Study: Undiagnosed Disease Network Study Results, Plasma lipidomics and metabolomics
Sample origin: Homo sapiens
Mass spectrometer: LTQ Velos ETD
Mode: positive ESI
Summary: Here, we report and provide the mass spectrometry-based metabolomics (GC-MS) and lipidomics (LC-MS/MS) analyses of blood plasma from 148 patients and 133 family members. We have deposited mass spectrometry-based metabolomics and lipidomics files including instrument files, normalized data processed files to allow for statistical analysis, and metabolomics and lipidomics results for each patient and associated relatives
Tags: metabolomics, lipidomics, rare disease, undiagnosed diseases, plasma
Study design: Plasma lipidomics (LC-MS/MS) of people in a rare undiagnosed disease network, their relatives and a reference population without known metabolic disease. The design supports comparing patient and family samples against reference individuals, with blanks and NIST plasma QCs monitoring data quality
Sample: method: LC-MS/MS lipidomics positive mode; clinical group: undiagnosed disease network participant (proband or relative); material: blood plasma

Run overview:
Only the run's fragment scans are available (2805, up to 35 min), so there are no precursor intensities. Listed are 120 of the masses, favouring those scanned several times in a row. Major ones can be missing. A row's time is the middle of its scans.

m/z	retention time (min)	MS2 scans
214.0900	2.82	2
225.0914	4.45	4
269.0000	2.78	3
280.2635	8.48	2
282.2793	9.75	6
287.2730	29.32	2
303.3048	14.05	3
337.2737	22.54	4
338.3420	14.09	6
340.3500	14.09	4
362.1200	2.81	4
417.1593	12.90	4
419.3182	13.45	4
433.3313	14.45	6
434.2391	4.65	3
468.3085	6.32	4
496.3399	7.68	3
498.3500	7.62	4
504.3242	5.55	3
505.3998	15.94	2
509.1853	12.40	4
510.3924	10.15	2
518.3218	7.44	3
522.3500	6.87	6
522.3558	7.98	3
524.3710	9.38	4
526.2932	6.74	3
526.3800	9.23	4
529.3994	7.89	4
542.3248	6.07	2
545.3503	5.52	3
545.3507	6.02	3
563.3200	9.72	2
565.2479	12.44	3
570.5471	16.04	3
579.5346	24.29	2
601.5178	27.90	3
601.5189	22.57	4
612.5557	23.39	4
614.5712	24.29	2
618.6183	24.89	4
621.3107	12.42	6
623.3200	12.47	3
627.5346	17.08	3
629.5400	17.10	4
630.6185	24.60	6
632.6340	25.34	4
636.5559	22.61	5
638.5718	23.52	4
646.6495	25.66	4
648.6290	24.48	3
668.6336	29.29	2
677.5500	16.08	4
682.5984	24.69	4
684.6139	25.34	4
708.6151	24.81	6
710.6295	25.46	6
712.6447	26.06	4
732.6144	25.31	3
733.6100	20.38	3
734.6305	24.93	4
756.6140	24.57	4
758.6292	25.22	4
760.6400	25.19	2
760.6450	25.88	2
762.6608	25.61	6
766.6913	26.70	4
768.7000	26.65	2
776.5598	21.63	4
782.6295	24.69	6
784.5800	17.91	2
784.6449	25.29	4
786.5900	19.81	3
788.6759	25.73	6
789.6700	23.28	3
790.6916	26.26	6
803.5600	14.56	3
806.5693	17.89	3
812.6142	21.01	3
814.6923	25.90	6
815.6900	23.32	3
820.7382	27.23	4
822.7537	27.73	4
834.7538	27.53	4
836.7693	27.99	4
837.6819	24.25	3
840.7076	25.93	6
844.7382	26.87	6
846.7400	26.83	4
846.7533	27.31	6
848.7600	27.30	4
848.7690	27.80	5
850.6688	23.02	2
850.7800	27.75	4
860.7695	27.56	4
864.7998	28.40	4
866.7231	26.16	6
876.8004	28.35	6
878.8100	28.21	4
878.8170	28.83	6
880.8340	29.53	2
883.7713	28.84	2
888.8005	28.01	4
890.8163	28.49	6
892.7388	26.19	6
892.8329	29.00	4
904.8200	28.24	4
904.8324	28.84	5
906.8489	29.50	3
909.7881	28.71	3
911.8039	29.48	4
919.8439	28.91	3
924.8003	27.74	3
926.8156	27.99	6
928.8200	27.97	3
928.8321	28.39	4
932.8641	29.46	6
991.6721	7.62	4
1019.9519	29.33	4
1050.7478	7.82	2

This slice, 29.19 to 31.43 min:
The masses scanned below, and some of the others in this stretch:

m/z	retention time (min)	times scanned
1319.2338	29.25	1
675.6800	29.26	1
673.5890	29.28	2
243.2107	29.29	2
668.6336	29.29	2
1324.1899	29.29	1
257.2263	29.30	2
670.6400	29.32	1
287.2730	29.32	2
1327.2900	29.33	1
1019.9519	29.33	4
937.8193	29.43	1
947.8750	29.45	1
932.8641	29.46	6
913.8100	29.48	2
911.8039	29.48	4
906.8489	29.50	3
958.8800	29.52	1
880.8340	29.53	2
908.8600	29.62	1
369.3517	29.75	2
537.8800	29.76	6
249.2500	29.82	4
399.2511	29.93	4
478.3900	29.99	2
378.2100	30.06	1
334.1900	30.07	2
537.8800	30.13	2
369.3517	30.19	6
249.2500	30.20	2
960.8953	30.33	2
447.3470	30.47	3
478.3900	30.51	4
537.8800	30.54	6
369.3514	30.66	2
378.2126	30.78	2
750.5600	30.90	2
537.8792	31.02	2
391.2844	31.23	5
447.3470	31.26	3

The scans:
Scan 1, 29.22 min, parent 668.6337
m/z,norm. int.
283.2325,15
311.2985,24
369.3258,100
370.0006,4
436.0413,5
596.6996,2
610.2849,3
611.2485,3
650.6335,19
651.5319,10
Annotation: Composition C45H82NO2+; not identified further. A better scan would help confirm this. Much of the strong signal is not assigned to this ion.

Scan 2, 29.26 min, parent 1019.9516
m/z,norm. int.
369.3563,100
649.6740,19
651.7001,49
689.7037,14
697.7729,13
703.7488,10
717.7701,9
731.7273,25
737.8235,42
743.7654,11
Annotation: Best ion formula, uncertain: C72H123O2+. A better scan would help confirm this. Much of the strong signal is not assigned to this ion.

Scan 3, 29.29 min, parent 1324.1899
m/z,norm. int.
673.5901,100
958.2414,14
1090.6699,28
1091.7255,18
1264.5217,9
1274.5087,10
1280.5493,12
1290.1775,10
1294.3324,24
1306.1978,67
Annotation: Best ion formula, uncertain: C90H156NaO4+. This ion alone may not settle the call.

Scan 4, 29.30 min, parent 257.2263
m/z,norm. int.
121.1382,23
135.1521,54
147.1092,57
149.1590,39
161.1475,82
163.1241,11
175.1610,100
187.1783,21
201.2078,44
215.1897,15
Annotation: Composition C19H29+; not identified further. A better scan would help confirm this. Much of the strong signal is not assigned to this ion.

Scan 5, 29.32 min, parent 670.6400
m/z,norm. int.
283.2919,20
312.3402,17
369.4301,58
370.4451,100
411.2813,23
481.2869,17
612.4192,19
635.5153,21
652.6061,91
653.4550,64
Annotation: Best ion formula, uncertain: C45H82NO2+. The selected precursor is its M+2 isotope peak.

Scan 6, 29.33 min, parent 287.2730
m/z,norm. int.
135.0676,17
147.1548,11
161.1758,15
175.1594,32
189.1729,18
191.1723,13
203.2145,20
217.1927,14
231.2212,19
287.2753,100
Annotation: Composition C21H35+; not identified further. A better scan would help confirm this. Much of the strong signal is not assigned to this ion.

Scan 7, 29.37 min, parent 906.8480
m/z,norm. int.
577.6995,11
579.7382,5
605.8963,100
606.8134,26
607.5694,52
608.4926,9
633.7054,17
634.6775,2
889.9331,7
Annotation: Best ion formula, uncertain: C57H112NO6+. A better scan would help confirm this.

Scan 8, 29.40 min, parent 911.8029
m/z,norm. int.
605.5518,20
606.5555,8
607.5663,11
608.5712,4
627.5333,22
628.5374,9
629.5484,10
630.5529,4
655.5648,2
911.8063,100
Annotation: C57H108NaO6+; most likely C57H108O6 as [M+Na]+. No structure assigned. Confidence 0.87.
Peaks:
  605.5518: C39H73O4+
  627.5333: C39H72NaO4+
  655.5648: C41H76NaO4+
  911.8063: C57H108NaO6+ precursor

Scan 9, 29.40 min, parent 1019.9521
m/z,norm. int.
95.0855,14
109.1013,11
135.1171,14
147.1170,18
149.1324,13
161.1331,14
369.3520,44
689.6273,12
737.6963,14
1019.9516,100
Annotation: C72H123O2+; most likely C72H122O2 as [M+H]+. No structure assigned. A better scan would help confirm this. Confidence 0.71.
Structure candidates for C72H122O2 [M+H]+, most likely first:
  0.25 CC(C)CCCC(C)C1CCC2C3CC=C4CC(CCCCCCCCC=CCCCCCCCC(=O)OC5CCC6(C)C(=CCC7C6CCC6(C)C(C(C)CCCC(C)C)CCC76)C5)CCC4(C)C3CCC12C
  0.75 not listed
Peaks:
  95.0855: C7H11+
  109.1013: C8H13+
  135.1171: C10H15+
  147.1170: C11H15+
  149.1324: C11H17+
  161.1331: C12H17+
  369.3520: C27H45+
  737.6963: C54H89+
  1019.9516: C72H123O2+ precursor

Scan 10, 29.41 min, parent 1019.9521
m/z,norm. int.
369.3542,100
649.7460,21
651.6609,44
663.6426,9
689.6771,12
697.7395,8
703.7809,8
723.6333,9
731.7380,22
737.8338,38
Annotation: Best ion formula, uncertain: C72H123O2+. A better scan would help confirm this.

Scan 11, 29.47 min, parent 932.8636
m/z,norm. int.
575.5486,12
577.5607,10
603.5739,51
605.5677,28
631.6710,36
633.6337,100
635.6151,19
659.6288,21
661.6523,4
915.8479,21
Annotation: Best ion formula, uncertain: C59H114NO6+.

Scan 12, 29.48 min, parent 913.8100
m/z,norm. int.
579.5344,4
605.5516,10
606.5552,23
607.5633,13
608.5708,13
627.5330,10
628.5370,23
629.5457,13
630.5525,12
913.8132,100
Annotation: Best ion formula, uncertain: C59H107O6+. The selected precursor is its M+2 isotope peak.

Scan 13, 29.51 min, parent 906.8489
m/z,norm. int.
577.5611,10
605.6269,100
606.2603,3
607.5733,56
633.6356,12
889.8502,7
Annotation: Appears at about the same time as scan 8, and the two masses fit one molecule, C57H108O6, as [M+Na]+ there and [M+NH4]+ here. So this ion is probably C57H112NO6+.

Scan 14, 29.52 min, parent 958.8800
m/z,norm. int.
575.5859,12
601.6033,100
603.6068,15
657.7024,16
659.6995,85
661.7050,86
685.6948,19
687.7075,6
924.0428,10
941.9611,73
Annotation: Composition C61H116NO6+; not identified further. A better scan would help confirm this.

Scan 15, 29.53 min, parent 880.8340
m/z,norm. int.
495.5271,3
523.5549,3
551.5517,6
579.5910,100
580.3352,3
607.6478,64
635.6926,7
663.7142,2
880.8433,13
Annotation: Composition C55H110NO6+; not identified further. A better scan would help confirm this.

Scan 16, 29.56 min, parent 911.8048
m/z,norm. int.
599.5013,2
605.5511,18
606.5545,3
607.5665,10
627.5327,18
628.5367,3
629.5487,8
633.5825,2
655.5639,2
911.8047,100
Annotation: C57H108NaO6+; most likely C57H108O6 as [M+Na]+. No structure assigned. Confidence 0.87.
Peaks:
  599.5013: C37H68NaO4+
  605.5511: C39H73O4+
  627.5327: C39H72NaO4+
  655.5639: C41H76NaO4+
  911.8047: C57H108NaO6+ precursor

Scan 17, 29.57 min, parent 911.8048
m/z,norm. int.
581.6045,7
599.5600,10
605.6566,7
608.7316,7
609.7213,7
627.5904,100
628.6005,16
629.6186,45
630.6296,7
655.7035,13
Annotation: C57H108NaO6+; most likely C57H108O6 as [M+Na]+. No structure assigned. A better scan would help confirm this. Confidence 0.81.
Peaks:
  581.6045: C42H77+
  599.5600: C37H75O5+
  627.5904: C39H79O5+
  629.6186: C41H82NaO2+

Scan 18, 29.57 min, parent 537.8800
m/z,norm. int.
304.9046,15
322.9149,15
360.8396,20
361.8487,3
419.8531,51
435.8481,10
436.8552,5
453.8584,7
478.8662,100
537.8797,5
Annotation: Likely inorganic or metal-containing ion. Confidence 0.80.

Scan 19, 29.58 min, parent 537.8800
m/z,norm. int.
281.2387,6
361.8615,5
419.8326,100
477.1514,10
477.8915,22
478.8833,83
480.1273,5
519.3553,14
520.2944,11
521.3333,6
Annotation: Likely inorganic or metal-containing ion. A better scan would help confirm this. Confidence 0.78.

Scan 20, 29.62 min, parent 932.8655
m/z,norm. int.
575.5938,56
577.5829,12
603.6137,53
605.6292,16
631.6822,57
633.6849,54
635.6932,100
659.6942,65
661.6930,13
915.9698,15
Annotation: Best ion formula, uncertain: C59H114NO6+.

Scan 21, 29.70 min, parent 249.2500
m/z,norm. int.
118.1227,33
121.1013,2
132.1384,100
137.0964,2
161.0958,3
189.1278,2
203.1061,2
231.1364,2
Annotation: Unknown.

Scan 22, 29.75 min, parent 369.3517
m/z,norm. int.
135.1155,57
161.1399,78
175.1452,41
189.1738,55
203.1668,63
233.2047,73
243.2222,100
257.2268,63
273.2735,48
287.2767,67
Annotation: Best ion formula, uncertain: C27H45+. A better scan would help confirm this.

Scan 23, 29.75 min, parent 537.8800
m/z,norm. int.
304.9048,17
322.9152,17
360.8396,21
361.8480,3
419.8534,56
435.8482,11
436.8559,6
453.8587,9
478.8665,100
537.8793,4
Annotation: Likely inorganic or metal-containing ion. Confidence 0.80.

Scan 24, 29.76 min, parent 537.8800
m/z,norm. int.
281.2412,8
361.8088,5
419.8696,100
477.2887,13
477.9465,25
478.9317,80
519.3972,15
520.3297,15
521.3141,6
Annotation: Likely inorganic or metal-containing ion. Confidence 0.80.

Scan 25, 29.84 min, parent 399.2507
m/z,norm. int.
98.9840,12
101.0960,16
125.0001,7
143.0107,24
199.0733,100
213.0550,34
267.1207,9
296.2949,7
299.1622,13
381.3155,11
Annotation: Tentatively Tri(butoxyethyl)phosphate, CCCCOCCOP(=O)(OCCOCCCC)OCCOCCCC (C18H39O7P, [M+H]+). Confidence 0.54.
Structure candidates for C18H39O7P [M+H]+, most likely first:
  0.54 Tri(butoxyethyl)phosphate, CCCCOCCOP(=O)(OCCOCCCC)OCCOCCCC
  0.46 not listed
Peaks:
  98.9840: H4O4P+
  101.0960: C6H13O+
  125.0001: C2H6O4P+
  143.0107: C2H8O5P+
  199.0733: C6H16O5P+
  299.1622: C12H28O6P+ (loss of C6H12O)

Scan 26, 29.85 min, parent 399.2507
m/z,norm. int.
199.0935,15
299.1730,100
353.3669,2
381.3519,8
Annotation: Composition C18H40O7P+; not identified further. A better scan would help confirm this. Much of the strong signal is not assigned to this ion.

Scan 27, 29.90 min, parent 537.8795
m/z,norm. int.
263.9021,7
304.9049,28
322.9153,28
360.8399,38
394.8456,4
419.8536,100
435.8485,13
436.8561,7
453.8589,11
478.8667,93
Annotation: Likely inorganic or metal-containing ion. Confidence 0.80.

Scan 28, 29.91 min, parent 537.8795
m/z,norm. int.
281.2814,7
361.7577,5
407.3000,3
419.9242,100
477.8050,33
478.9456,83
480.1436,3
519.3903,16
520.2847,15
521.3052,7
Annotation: Likely inorganic or metal-containing ion. A better scan would help confirm this. Confidence 0.78.

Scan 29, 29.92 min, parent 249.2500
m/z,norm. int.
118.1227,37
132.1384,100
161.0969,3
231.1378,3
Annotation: Not annotated.

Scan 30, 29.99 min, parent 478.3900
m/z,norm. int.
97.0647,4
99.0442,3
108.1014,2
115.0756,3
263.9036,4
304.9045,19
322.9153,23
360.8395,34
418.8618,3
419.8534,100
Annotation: Best ion formula, uncertain: C29H52NO4+. A better scan would help confirm this. Much of the strong signal is not assigned to this ion.

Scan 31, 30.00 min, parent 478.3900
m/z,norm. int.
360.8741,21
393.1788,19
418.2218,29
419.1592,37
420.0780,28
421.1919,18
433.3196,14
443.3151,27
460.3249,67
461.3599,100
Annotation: Best ion formula, uncertain: C29H52NO4+. A better scan would help confirm this.

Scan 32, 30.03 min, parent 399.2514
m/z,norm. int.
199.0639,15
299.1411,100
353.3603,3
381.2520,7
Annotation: Composition C18H40O7P+; not identified further. A better scan would help confirm this. Much of the strong signal is not assigned to this ion.

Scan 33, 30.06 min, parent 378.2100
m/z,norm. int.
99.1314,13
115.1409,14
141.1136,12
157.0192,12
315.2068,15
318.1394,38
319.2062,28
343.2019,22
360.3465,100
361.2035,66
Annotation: Fragments with one fitting formula: 141.1136 C6H13N4+.

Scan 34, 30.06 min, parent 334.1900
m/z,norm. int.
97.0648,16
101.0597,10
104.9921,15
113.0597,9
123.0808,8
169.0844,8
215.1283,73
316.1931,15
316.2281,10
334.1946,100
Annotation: Fragments with one fitting formula: 123.0808 C8H11O+, 113.0597 C6H9O2+, 101.0597 C5H9O2+, 97.0648 C6H9O+.

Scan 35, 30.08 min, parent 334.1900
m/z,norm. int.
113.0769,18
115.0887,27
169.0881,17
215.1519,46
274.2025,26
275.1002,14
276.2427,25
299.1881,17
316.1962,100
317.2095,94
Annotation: Not annotated.

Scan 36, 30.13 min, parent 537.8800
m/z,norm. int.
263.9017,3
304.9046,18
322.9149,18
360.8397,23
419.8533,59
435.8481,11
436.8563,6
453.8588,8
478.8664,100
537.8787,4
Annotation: Likely inorganic or metal-containing ion. Confidence 0.80.

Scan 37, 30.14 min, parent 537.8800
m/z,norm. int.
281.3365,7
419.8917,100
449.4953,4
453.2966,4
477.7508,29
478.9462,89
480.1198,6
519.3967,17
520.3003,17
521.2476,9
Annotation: Likely inorganic or metal-containing ion. A better scan would help confirm this. Confidence 0.77.

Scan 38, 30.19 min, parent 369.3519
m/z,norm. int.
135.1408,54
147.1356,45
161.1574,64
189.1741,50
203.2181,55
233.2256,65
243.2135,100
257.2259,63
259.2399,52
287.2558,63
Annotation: Composition C27H45+; not identified further. A better scan would help confirm this. Much of the strong signal is not assigned to this ion.

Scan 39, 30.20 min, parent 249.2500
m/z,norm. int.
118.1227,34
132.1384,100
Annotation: Unknown.

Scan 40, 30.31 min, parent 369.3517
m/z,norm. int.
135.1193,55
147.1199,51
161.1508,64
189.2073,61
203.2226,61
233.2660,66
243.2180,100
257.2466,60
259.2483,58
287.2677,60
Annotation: Composition C27H45+; not identified further. A better scan would help confirm this. Much of the strong signal is not assigned to this ion.

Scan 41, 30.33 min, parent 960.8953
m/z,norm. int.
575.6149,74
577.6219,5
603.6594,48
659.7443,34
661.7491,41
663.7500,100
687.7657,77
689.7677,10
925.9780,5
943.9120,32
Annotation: Best ion formula, uncertain: C61H118NO6+.

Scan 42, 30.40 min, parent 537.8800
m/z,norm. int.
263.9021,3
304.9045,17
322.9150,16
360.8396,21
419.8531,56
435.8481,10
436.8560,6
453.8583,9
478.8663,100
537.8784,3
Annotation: Likely inorganic or metal-containing ion. Confidence 0.80.

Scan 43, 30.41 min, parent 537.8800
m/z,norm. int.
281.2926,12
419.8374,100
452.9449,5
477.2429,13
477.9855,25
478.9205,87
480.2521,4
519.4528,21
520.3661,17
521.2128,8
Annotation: Likely inorganic or metal-containing ion. A better scan would help confirm this. Confidence 0.78.

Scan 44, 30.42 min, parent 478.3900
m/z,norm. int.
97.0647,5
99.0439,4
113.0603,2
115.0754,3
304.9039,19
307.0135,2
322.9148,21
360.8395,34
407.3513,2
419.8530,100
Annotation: Best ion formula, uncertain: C29H52NO4+. A better scan would help confirm this. Much of the strong signal is not assigned to this ion.

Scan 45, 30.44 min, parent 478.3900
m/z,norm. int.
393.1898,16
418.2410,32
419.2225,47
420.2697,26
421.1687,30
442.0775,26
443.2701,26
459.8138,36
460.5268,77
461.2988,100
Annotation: Best ion formula, uncertain: C29H52NO4+. A better scan would help confirm this.

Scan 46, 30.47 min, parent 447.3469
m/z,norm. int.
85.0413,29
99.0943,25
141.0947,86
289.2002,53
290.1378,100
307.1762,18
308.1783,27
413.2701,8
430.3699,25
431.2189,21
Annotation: Best ion formula, uncertain: C28H47O4+. A better scan would help confirm this. Much of the strong signal is not assigned to this ion.

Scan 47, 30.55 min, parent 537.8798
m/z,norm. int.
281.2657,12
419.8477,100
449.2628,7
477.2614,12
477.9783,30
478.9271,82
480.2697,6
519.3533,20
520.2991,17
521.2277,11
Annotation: Likely inorganic or metal-containing ion. A better scan would help confirm this. Confidence 0.78.

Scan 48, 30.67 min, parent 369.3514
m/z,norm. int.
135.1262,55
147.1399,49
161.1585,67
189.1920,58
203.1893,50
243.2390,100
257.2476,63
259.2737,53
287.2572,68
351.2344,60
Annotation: Best ion formula, uncertain: C27H45+. A better scan would help confirm this.

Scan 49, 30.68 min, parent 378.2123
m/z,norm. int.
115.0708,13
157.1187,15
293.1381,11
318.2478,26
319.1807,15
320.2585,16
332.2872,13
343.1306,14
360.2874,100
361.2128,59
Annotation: Best ion formula, uncertain: C17H32NO8+. A better scan would help confirm this.

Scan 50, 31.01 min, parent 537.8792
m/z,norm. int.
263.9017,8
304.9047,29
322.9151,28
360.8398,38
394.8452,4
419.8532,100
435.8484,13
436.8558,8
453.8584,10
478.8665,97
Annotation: Likely inorganic or metal-containing ion. Confidence 0.80.

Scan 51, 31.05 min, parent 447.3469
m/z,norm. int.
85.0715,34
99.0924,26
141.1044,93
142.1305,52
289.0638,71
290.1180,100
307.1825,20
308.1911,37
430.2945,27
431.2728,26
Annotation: Best ion formula, uncertain: C28H47O4+. A better scan would help confirm this. Much of the strong signal is not assigned to this ion.

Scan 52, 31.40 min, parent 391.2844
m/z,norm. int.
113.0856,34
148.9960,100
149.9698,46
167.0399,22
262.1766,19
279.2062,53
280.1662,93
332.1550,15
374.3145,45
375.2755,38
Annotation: Best ion formula, uncertain: C24H39O4+. Much of the strong signal is not assigned to this ion.

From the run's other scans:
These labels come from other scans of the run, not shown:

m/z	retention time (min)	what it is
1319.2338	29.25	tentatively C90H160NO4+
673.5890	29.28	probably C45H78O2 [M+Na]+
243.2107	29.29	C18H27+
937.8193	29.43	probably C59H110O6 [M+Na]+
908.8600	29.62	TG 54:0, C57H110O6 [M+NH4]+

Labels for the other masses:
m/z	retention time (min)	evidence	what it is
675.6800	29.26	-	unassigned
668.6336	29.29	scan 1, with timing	probably [M+NH4]+ of the molecule that gives 673.5890 (C45H78O2)
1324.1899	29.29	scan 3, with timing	probably [2M+Na]+ of the molecule that gives 673.5890 (C45H78O2)
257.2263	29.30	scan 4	probably C19H29+ (the spectrum may be mixed)
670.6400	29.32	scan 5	perhaps an isotope peak of C45H82NO2+
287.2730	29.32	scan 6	probably C21H35+ (the spectrum may be mixed)
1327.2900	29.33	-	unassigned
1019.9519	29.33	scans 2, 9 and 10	probably C72H122O2 [M+H]+
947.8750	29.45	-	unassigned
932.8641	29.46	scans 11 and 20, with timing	probably [M+NH4]+ of the molecule that gives 937.8193 (C59H110O6)
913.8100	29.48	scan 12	perhaps an isotope peak of C59H107O6+
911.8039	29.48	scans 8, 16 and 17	probably C57H108O6 [M+Na]+
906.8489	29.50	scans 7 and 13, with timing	probably [M+NH4]+ of the molecule that gives 911.8039 (C57H108O6)
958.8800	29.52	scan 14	probably C61H116NO6+
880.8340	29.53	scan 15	probably C55H110NO6+
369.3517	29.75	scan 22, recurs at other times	tentatively C27H45+ (perhaps background, or a peak's tail)
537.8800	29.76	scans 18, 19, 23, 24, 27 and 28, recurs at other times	probably an inorganic or metal-containing ion (perhaps background, or a peak's tail)
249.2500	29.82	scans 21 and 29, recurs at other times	unassigned (perhaps background, or a peak's tail)
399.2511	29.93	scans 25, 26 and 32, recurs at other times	tentatively Tri(butoxyethyl)phosphate, C18H39O7P [M+H]+, usually a lab contaminant (perhaps background, or a peak's tail)
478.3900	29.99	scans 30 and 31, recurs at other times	tentatively C29H52NO4+ (the spectrum may be mixed) (perhaps background, or a peak's tail)
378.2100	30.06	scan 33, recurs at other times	unassigned (perhaps background, or a peak's tail)
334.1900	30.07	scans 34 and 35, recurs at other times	unassigned (perhaps background, or a peak's tail)
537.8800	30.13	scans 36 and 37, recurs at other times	probably an inorganic or metal-containing ion (perhaps background, or a peak's tail)
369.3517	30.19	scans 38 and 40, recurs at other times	probably C27H45+ (the spectrum may be mixed) (perhaps background, or a peak's tail)
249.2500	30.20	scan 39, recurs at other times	unassigned (perhaps background, or a peak's tail)
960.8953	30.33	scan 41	tentatively C61H118NO6+
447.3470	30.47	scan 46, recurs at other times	tentatively C28H47O4+ (the spectrum may be mixed) (perhaps background, or a peak's tail)
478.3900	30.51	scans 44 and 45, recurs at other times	tentatively C29H52NO4+ (the spectrum may be mixed) (perhaps background, or a peak's tail)
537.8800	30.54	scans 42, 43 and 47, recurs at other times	probably an inorganic or metal-containing ion (perhaps background, or a peak's tail)
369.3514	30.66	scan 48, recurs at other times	tentatively C27H45+ (perhaps background, or a peak's tail)
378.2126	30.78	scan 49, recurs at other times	tentatively C17H32NO8+ (perhaps background, or a peak's tail)
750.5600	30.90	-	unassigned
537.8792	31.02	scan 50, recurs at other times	probably an inorganic or metal-containing ion (perhaps background, or a peak's tail)
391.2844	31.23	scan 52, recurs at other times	tentatively C24H39O4+ (the spectrum may be mixed) (perhaps background, or a peak's tail)
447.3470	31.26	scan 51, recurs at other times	tentatively C28H47O4+ (the spectrum may be mixed) (perhaps background, or a peak's tail)

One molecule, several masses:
- At 29.28 min, 3 masses probably come from one molecule, C45H78O2: 673.5890 [M+Na]+, 668.6336 [M+NH4]+ and 1324.1899 [2M+Na]+.
- At 29.43 min, 2 masses probably come from one molecule, C59H110O6: 937.8193 [M+Na]+ and 932.8641 [M+NH4]+.
- At 29.48 min, 2 masses probably come from one molecule, C57H108O6: 911.8039 [M+Na]+ and 906.8489 [M+NH4]+.